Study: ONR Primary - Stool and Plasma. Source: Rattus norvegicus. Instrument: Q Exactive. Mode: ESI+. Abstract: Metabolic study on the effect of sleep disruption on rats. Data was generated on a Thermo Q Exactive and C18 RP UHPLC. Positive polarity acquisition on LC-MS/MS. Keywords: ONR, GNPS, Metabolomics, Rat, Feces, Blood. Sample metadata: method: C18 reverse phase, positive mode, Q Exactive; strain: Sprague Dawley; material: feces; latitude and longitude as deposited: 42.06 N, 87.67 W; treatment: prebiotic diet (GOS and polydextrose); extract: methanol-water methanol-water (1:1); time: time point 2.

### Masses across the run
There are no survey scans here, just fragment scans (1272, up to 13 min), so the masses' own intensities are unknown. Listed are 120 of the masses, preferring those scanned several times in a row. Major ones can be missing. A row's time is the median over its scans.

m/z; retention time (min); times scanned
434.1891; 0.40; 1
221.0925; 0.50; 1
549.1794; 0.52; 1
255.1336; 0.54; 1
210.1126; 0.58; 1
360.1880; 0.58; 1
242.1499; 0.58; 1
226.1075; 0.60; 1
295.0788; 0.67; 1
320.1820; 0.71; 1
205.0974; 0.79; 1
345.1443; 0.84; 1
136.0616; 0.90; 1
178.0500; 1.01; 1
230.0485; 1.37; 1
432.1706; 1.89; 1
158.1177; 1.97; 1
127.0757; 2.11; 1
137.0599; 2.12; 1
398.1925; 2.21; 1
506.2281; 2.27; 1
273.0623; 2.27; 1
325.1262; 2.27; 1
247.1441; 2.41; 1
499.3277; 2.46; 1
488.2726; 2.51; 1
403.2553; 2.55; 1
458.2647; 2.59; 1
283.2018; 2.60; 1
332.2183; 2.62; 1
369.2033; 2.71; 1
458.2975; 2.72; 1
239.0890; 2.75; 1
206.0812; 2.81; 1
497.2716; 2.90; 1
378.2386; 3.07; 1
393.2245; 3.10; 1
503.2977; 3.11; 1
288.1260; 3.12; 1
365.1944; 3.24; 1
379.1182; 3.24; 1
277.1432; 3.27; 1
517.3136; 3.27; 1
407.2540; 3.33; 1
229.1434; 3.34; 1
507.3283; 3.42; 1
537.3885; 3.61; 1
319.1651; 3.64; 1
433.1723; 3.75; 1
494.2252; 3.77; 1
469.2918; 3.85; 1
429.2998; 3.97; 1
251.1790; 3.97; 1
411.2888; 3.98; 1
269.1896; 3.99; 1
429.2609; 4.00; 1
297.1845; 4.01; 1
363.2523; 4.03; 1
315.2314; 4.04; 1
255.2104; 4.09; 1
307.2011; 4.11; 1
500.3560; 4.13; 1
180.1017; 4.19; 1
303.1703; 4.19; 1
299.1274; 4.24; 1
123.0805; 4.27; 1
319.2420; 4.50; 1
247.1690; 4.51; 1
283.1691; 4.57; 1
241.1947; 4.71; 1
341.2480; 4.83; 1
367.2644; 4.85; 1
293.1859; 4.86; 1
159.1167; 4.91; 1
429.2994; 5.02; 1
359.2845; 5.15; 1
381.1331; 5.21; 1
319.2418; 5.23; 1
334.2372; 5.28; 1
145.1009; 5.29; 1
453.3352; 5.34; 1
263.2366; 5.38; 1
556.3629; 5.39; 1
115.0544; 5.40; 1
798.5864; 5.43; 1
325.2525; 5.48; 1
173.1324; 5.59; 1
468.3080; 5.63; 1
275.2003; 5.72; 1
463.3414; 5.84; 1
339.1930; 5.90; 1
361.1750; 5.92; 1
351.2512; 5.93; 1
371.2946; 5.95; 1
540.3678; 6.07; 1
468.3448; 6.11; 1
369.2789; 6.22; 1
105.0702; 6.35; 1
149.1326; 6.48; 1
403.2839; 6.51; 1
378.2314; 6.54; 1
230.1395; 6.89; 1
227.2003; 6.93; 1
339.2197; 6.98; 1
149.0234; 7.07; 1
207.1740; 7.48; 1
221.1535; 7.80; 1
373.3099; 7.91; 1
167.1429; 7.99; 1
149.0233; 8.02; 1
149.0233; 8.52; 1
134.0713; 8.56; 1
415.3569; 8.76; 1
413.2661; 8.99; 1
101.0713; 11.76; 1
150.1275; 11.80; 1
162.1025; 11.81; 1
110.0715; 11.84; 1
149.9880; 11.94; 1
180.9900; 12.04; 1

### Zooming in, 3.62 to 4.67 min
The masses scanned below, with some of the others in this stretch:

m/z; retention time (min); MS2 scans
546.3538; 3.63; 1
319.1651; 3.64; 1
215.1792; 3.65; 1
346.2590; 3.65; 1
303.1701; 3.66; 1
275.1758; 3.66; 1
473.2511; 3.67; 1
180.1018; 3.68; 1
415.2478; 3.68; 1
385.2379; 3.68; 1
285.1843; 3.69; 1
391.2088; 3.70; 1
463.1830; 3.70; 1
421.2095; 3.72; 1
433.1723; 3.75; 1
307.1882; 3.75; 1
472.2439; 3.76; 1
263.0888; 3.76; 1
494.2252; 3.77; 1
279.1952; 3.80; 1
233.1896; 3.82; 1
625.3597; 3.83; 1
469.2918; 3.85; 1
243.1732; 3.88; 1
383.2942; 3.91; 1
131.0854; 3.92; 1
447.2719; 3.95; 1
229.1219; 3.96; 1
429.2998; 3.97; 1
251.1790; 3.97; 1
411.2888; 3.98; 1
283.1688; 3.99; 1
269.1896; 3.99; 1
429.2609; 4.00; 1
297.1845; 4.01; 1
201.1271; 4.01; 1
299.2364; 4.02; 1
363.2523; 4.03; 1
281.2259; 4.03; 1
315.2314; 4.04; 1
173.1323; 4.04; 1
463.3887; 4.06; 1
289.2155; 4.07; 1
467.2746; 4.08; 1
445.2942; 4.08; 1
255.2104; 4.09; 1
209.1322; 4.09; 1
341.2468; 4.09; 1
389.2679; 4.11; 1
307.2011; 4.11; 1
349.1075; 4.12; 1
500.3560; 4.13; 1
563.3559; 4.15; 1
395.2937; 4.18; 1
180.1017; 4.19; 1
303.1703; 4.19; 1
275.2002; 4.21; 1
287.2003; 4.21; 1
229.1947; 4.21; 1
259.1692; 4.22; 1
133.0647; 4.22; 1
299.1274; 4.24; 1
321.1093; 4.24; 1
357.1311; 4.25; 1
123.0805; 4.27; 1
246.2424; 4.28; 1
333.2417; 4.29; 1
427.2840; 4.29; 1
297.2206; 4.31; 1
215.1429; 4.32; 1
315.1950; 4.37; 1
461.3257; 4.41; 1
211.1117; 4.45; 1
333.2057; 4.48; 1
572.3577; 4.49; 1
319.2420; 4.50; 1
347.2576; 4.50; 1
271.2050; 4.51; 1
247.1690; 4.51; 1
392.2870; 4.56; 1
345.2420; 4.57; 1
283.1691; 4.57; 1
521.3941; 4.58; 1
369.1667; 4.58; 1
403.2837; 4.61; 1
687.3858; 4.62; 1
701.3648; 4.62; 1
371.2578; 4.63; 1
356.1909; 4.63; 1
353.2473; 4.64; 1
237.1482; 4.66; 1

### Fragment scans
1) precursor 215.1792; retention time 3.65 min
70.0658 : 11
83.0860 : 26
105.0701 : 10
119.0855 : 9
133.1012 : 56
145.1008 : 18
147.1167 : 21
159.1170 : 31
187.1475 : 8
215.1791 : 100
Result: Precursor loses C2H4 to 187.1475, C4H8 to 159.1170, C5H8 to 147.1167. By mass alone: 159.1170 C12H15+, 147.1167 C11H15+, 145.1008 C11H13+, 133.1012 C10H13+, 119.0855 C9H11+, 105.0701 C8H9+, 83.0860 C6H11+.

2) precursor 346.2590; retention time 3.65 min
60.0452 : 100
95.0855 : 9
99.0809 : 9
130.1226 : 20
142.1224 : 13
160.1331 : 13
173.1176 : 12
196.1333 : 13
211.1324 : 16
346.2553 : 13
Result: By mass alone: 173.1176 C9H17O3+, 160.1331 C8H18NO2+, 142.1224 C8H16NO+, 130.1226 C7H16NO+, 99.0809 C6H11O+, 95.0855 C7H11+.

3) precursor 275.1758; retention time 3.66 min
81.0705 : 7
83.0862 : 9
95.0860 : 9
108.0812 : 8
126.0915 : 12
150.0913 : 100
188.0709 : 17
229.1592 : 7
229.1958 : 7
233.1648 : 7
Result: By mass alone: 150.0913 C9H12NO+, 126.0915 C7H12NO+, 108.0812 C7H10N+, 95.0860 C7H11+, 83.0862 C6H11+, 81.0705 C6H9+. Candidate ion formulas, none certain: C16H23N2O2+ 0.27.

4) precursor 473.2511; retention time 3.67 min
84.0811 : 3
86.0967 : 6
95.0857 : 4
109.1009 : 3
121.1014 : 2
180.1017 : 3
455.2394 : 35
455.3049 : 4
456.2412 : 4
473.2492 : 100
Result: By mass alone: 121.1014 C9H13+, 109.1009 C8H13+, 95.0857 C7H11+, 86.0967 C5H12N+, 84.0811 C5H10N+. Possible markers: 86.0967 (leucine or isoleucine immonium).

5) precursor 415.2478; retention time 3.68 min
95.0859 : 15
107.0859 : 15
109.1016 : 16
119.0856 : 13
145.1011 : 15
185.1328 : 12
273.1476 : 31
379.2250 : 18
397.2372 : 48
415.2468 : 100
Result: Precursor loses H2O to 397.2372. By mass alone: 145.1011 C11H13+, 119.0856 C9H11+, 109.1016 C8H13+, 107.0859 C8H11+, 95.0859 C7H11+.

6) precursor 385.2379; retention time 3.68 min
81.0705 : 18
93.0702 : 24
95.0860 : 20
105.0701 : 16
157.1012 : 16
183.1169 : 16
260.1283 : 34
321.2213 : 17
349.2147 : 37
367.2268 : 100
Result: By mass alone: 157.1012 C12H13+, 105.0701 C8H9+, 95.0860 C7H11+, 93.0702 C7H9+, 81.0705 C6H9+.

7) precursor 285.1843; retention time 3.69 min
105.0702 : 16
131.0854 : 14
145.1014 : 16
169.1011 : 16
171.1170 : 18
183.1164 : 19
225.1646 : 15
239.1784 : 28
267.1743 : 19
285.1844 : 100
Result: Ion formula C19H25O2+; adduct and structure open.
Fragment ions: 105.0702 C8H9+; 131.0854 C10H11+; 145.1014 C11H13+; 169.1011 C13H13+; 171.1170 C13H15+; 183.1164 C14H15+; 225.1646 C17H21+ loss of C2H4O2; 267.1743 C19H23O+ loss of H2O; 285.1844 precursor

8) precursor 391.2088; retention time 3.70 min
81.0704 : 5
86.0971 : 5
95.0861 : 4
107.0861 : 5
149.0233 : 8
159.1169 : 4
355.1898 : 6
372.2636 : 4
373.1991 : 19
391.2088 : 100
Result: Precursor loses H2O to 373.1991. By mass alone: 159.1169 C12H15+, 107.0861 C8H11+, 95.0861 C7H11+, 86.0971 C5H12N+, 81.0704 C6H9+. Possible markers: 86.0971 (leucine or isoleucine immonium).

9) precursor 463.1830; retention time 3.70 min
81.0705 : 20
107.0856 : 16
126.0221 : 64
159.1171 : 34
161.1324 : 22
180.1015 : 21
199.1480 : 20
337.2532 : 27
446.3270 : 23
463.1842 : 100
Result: [M+Na]+ of C24H28N2O6; best candidate, uncertain: Diferuloyl putrescine, COc1cc(C=CC(=O)NCCCCNC(=O)C=Cc2ccc(O)c(OC)c2)ccc1O. Likely class: Cinnamic acids and derivatives. A better scan would help confirm this.
Fragment ions: 81.0705 C6H9+; 107.0856 C8H11+; 159.1171 C12H15+; 161.1324 C12H17+; 180.1015 C10H14NO2+; 199.1480 C15H19+; 463.1842 precursor
Candidates for C24H28N2O6 [M+Na]+, with the chance of each: Diferuloyl putrescine, COc1cc(C=CC(=O)NCCCCNC(=O)C=Cc2ccc(O)c(OC)c2)ccc1O 62%; COc1ccc(C=CC(=O)NCCCCNC(=O)C=Cc2ccc(OC)c(O)c2)cc1O 4%; other 34%

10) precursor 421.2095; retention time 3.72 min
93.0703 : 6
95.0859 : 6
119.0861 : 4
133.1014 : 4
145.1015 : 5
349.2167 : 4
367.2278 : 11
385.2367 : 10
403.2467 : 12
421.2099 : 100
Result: Best ion formula, uncertain: C23H30N2NaO4+. A better scan would help confirm this.
Fragment ions: 93.0703 C7H9+; 95.0859 C7H11+; 119.0861 C9H11+; 133.1014 C10H13+; 145.1015 C11H13+; 421.2099 precursor
Candidates for C23H30N2O4 [M+Na]+, with the chance of each: Pholcodine, CN1CCC23c4c5ccc(OCCN6CCOCC6)c4OC2C(O)C=CC3C1C5 14%; other 86%

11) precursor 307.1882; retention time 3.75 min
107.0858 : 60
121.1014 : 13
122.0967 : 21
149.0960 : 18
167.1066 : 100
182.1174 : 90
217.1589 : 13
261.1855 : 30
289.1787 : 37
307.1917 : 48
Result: Best ion formula, uncertain: C18H27O4+.
Fragment ions: 107.0858 C8H11+; 121.1014 C9H13+; 149.0960 C10H13O+; 167.1066 C10H15O2+; 217.1589 C15H21O+ loss of C3H6O3; 261.1855 C17H25O2+ loss of CH2O2; 307.1917 precursor

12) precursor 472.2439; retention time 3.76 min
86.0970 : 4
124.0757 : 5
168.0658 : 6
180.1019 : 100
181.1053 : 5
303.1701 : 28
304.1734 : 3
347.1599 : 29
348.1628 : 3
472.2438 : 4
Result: By mass alone: 168.0658 C8H10NO3+, 124.0757 C7H10NO+. Candidate ion formulas, none certain: C25H34N3O6+ 0.50.

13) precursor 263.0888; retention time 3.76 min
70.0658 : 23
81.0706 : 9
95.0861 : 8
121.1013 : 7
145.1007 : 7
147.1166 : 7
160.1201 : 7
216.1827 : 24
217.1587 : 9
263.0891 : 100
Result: By mass alone: 121.1013 C9H13+, 95.0861 C7H11+, 70.0658 C4H8N+. Possible markers: 70.0658 (proline immonium).

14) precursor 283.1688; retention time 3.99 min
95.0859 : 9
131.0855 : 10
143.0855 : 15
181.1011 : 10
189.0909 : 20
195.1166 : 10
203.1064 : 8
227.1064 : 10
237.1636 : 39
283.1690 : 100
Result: Ion formula C19H23O2+; adduct and structure open.
Fragment ions: 95.0859 C7H11+; 131.0855 C10H11+; 143.0855 C11H11+; 181.1011 C14H13+; 189.0909 C12H13O2+ loss of C7H10; 195.1166 C15H15+ loss of C4H8O2; 203.1064 C13H15O2+ loss of C6H8; 227.1064 C15H15O2+ loss of C4H8; 237.1636 C18H21+ loss of CH2O2; 283.1690 precursor

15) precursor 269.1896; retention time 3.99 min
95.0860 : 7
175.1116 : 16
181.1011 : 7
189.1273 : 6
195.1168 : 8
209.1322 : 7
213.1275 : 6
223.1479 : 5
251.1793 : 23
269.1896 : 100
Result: Ion formula C19H25O+; adduct and structure open.
Fragment ions: 95.0860 C7H11+; 175.1116 C12H15O+ loss of C7H10; 181.1011 C14H13+ loss of C5H12O; 189.1273 C13H17O+ loss of C6H8; 195.1168 C15H15+ loss of C4H10O; 209.1322 C16H17+ loss of C3H8O; 213.1275 C15H17O+ loss of C4H8; 223.1479 C17H19+ loss of C2H6O; 251.1793 C19H23+ loss of H2O; 269.1896 precursor

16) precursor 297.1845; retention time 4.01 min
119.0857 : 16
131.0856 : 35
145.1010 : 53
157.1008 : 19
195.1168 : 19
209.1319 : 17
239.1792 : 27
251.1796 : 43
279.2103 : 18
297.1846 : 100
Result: Ion formula C20H25O2+; adduct and structure open.
Fragment ions: 119.0857 C9H11+; 131.0856 C10H11+; 145.1010 C11H13+; 157.1008 C12H13+; 195.1168 C15H15+; 209.1319 C16H17+ loss of C4H8O2; 239.1792 C18H23+ loss of C2H2O2; 251.1796 C19H23+ loss of CH2O2; 297.1846 precursor

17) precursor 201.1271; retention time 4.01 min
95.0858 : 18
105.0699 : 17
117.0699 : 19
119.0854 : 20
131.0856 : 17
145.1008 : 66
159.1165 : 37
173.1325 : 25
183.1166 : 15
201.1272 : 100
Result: Ion formula C14H17O+; adduct and structure open.
Fragment ions: 95.0858 C7H11+; 105.0699 C8H9+ loss of C6H8O; 117.0699 C9H9+ loss of C5H8O; 119.0854 C9H11+ loss of C5H6O; 131.0856 C10H11+ loss of C4H6O; 145.1008 C11H13+ loss of C3H4O; 159.1165 C12H15+ loss of C2H2O; 173.1325 C13H17+ loss of CO; 183.1166 C14H15+ loss of H2O; 201.1272 precursor

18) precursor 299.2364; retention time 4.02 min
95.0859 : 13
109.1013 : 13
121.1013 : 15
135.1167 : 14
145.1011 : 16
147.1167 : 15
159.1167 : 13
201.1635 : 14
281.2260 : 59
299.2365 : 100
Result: Ion formula C21H31O+; adduct and structure open.
Fragment ions: 95.0859 C7H11+; 109.1013 C8H13+; 121.1013 C9H13+; 135.1167 C10H15+; 145.1011 C11H13+; 147.1167 C11H15+; 159.1167 C12H15+; 201.1635 C15H21+ loss of C6H10O; 281.2260 C21H29+ loss of H2O; 299.2365 precursor

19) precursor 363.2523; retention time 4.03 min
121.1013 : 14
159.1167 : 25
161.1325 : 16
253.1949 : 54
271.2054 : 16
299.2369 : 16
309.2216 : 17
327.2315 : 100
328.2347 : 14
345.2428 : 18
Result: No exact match. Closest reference: aphidicolin, CC1(CO)C(O)CCC2(C)C1CCC1CC3CC12CCC3(O)CO ([M+H-H2O]+ 321.2424), shifted by +42.0106 (+C2H2O). Ion formula C22H35O4+. The link is tentative.
Fragment ions: 121.1013 C9H13+; 159.1167 C12H15+; 161.1325 C12H17+; 299.2369 C21H31O+ loss of CH2O2 + H2O; 309.2216 C22H29O+ loss of 3 H2O; 327.2315 C22H31O2+ loss of 2 H2O; 345.2428 C22H33O3+ loss of H2O

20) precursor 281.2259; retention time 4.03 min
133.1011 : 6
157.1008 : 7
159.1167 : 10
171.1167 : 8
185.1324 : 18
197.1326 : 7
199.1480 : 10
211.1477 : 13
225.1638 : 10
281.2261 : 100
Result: Ion formula C21H29+; adduct and structure open.
Fragment ions: 133.1011 C10H13+; 157.1008 C12H13+; 159.1167 C12H15+; 171.1167 C13H15+; 185.1324 C14H17+ loss of C7H12; 197.1326 C15H17+ loss of C6H12; 199.1480 C15H19+ loss of C6H10; 211.1477 C16H19+ loss of C5H10; 225.1638 C17H21+ loss of C4H8; 281.2261 precursor

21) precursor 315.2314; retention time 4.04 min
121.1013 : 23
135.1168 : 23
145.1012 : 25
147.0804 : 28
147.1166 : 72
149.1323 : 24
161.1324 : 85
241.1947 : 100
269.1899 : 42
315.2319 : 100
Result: Ion formula C21H31O2+; adduct and structure open.
Fragment ions: 121.1013 C9H13+; 135.1168 C10H15+; 145.1012 C11H13+; 147.0804 C10H11O+; 147.1166 C11H15+; 149.1323 C11H17+; 161.1324 C12H17+; 241.1947 C18H25+ loss of C3H6O2; 269.1899 C19H25O+ loss of C2H6O; 315.2319 precursor

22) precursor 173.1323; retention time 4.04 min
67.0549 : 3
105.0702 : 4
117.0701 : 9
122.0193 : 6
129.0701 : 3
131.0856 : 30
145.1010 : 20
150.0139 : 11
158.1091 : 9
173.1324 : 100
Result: Ion formula C13H17+; adduct and structure open.
Fragment ions: 67.0549 C5H7+; 105.0702 C8H9+ loss of C5H8; 117.0701 C9H9+ loss of C4H8; 129.0701 C10H9+ loss of C3H8; 131.0856 C10H11+ loss of C3H6; 145.1010 C11H13+ loss of C2H4; 158.1091 C12H14+•; 173.1324 precursor
Candidates, with the chance of each: 4,6,7-trimethyl-1,2,3,4-tetrahydronaphthalen-1-ol, Cc1cc2c(cc1C)C(O)CCC2C as [M+H-H2O]+ 5%; 2,2,4,7-tetramethyl-1,3-dihydroinden-1-ol, Cc1ccc(C)c2c1CC(C)(C)C2O as [M+H-H2O]+ 4%; 1,1,6-Trimethyl-1,2-dihydronaphthalene, Cc1ccc2c(c1)C=CCC2(C)C as [M+H]+ 3%; other 88%

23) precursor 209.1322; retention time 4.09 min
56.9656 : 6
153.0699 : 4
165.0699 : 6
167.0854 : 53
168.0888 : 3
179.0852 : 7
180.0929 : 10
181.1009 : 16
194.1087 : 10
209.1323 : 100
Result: Ion formula C16H17+; adduct and structure open.
Fragment ions: 153.0699 C12H9+ loss of C4H8; 165.0699 C13H9+ loss of C3H8; 167.0854 C13H11+ loss of C3H6; 179.0852 C14H11+ loss of C2H6; 180.0929 C14H12+•; 181.1009 C14H13+ loss of C2H4; 194.1087 C15H14+•; 209.1323 precursor

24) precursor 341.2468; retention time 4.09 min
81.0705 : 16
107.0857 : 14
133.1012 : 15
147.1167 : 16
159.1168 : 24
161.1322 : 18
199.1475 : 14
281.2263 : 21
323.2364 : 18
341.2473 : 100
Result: Ion formula C23H33O2+; adduct and structure open. Likely class: Steroids and steroid derivatives.
Fragment ions: 81.0705 C6H9+; 107.0857 C8H11+; 133.1012 C10H13+; 147.1167 C11H15+; 159.1168 C12H15+; 161.1322 C12H17+; 199.1475 C15H19+; 281.2263 C21H29+ loss of C2H4O2; 323.2364 C23H31O+ loss of H2O; 341.2473 precursor

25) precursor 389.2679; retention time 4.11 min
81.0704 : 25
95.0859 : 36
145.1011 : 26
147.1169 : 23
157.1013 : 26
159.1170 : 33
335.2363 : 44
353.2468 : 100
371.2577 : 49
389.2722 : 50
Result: Ion formula C24H37O4+; adduct and structure open.
Fragment ions: 81.0704 C6H9+; 95.0859 C7H11+; 145.1011 C11H13+; 147.1169 C11H15+; 157.1013 C12H13+; 159.1170 C12H15+; 335.2363 C24H31O+ loss of 3 H2O; 353.2468 C24H33O2+ loss of 2 H2O; 371.2577 C24H35O3+ loss of H2O; 389.2722 precursor

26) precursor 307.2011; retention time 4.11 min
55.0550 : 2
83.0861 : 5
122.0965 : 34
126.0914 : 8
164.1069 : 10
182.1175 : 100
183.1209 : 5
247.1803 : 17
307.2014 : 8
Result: Best ion formula, uncertain: C17H27N2O3+.
Fragment ions: 83.0861 C6H11+; 122.0965 C8H12N+; 126.0914 C7H12NO+; 164.1069 C10H14NO+; 182.1175 C10H16NO2+; 247.1803 C15H23N2O+ loss of C2H4O2; 307.2014 precursor

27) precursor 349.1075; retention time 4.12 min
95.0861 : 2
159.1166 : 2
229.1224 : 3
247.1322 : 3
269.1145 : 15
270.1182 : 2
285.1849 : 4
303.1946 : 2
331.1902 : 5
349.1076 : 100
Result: Ion C16H22NaO5S+, likely [M+Na]+ of C16H22O5S; structure open.
Fragment ions: 95.0861 C7H11+; 159.1166 C12H15+; 229.1224 C15H17O2+; 247.1322 C15H19O3+; 269.1145 C15H18NaO3+ loss of CH4O2S; 349.1076 precursor

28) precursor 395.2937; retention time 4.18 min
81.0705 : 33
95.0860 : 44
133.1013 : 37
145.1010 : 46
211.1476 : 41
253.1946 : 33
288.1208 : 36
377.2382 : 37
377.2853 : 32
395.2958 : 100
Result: Ion formula C27H39O2+; adduct and structure open. Likely class: Steroids and steroid derivatives.
Fragment ions: 81.0705 C6H9+; 95.0860 C7H11+; 133.1013 C10H13+; 145.1010 C11H13+; 211.1476 C16H19+; 253.1946 C19H25+; 377.2853 C27H37O+ loss of H2O; 395.2958 precursor

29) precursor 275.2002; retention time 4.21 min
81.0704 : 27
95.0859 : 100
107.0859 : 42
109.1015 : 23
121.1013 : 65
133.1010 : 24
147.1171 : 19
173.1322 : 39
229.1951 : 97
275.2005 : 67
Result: Ion formula C18H27O2+; adduct and structure open.
Fragment ions: 81.0704 C6H9+; 95.0859 C7H11+; 107.0859 C8H11+; 109.1015 C8H13+; 121.1013 C9H13+; 133.1010 C10H13+; 147.1171 C11H15+; 173.1322 C13H17+; 229.1951 C17H25+ loss of CH2O2; 275.2005 precursor

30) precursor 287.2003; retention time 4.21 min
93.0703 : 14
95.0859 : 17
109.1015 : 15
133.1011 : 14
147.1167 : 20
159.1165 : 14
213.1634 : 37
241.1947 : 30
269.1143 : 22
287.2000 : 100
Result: Ion formula C19H27O2+; adduct and structure open.
Fragment ions: 93.0703 C7H9+; 95.0859 C7H11+; 109.1015 C8H13+; 133.1011 C10H13+; 147.1167 C11H15+; 159.1165 C12H15+; 213.1634 C16H21+ loss of C3H6O2; 241.1947 C18H25+ loss of CH2O2; 287.2000 precursor

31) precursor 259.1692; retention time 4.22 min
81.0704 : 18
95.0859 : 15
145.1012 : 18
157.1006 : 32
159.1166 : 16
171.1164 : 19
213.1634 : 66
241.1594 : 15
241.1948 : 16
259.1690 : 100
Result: Ion formula C17H23O2+; adduct and structure open.
Fragment ions: 81.0704 C6H9+; 95.0859 C7H11+; 145.1012 C11H13+; 157.1006 C12H13+; 159.1166 C12H15+; 171.1164 C13H15+ loss of C4H8O2; 213.1634 C16H21+ loss of CH2O2; 241.1594 C17H21O+ loss of H2O; 259.1690 precursor

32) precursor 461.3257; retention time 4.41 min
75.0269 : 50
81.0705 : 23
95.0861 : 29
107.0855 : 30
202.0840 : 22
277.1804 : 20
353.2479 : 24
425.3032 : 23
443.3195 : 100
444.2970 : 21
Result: Ion formula C28H45O5+; adduct and structure open.
Fragment ions: 81.0705 C6H9+; 95.0861 C7H11+; 107.0855 C8H11+; 277.1804 C17H25O3+

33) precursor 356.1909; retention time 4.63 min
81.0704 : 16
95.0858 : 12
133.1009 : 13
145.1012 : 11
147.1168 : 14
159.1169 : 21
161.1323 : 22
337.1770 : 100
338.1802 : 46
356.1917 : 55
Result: By mass alone: 159.1169 C12H15+, 147.1168 C11H15+, 145.1012 C11H13+, 133.1009 C10H13+, 95.0858 C7H11+, 81.0704 C6H9+.

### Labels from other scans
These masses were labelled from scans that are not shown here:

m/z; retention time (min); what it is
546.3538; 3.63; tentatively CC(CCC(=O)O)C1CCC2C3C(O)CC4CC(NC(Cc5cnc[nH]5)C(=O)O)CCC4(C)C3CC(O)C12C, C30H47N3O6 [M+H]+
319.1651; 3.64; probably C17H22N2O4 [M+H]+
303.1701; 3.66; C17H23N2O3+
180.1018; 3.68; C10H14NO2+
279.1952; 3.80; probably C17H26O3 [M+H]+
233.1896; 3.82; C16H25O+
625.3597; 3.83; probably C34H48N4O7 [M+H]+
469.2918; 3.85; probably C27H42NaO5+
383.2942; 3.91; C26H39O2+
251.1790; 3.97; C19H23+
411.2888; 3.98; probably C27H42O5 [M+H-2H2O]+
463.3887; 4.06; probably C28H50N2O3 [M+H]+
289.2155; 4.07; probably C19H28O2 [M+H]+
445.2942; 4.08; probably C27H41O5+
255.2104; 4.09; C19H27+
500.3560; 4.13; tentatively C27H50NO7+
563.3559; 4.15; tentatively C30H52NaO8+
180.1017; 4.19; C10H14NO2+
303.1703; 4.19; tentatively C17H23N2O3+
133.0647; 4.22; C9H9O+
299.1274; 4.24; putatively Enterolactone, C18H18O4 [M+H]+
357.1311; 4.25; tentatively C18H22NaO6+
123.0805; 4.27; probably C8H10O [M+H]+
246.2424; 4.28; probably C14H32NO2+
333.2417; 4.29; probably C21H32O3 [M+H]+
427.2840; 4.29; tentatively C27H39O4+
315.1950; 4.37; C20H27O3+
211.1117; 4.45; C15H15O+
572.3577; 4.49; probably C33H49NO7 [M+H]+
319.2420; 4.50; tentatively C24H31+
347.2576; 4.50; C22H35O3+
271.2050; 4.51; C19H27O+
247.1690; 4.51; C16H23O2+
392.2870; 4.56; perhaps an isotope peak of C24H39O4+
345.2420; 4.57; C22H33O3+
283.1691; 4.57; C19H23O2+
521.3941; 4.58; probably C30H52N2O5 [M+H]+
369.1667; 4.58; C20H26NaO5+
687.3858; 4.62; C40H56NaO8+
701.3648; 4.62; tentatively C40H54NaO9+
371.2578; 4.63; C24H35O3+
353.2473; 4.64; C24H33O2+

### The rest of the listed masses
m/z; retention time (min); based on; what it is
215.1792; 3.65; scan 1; unassigned
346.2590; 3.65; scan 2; unassigned
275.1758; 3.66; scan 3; unassigned
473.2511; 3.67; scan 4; unassigned
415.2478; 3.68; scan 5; unassigned
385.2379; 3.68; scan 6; unassigned
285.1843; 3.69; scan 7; C19H25O2+
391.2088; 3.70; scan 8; unassigned
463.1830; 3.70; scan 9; tentatively Diferuloyl putrescine, C24H28N2O6 [M+Na]+
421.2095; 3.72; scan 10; tentatively C23H30N2NaO4+
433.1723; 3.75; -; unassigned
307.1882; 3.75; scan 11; tentatively C18H27O4+
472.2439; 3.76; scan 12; unassigned
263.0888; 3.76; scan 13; unassigned
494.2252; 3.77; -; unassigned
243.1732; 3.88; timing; probably [M+H-2H2O]+ of the molecule that gives 279.1952 (C17H26O3)
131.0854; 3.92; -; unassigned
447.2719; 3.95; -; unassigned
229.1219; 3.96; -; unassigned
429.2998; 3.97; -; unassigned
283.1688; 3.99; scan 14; C19H23O2+
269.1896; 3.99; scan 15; C19H25O+
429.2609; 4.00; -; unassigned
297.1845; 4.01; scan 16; C20H25O2+
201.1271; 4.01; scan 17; C14H17O+
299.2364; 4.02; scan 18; C21H31O+
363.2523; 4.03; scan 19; C22H35O4+
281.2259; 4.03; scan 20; C21H29+
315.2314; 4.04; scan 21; C21H31O2+
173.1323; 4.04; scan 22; C13H17+
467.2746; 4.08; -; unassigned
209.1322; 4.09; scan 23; C16H17+
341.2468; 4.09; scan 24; C23H33O2+
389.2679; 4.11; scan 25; C24H37O4+
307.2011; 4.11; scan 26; tentatively C17H27N2O3+
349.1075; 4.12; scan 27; probably C16H22O5S [M+Na]+
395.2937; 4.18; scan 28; C27H39O2+
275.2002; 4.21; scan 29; C18H27O2+
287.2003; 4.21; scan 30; C19H27O2+
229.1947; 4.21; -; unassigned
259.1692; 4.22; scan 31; C17H23O2+
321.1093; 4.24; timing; probably [M+Na]+ of the molecule that gives 299.1274 (putatively Enterolactone)
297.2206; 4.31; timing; probably [M+H-2H2O]+ of the molecule that gives 333.2417 (C21H32O3)
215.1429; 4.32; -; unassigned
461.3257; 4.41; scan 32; C28H45O5+
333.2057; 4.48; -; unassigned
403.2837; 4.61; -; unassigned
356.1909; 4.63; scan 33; unassigned
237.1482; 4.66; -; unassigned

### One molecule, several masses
- At 3.80 min, 2 masses probably come from one molecule, C17H26O3: 279.1952 [M+H]+ and 243.1732 [M+H-2H2O]+.
- At 4.24 min, 2 masses probably come from one molecule, putatively Enterolactone (C18H18O4): 299.1274 [M+H]+ and 321.1093 [M+Na]+.
- At 4.29 min, 2 masses probably come from one molecule, C21H32O3: 333.2417 [M+H]+ and 297.2206 [M+H-2H2O]+.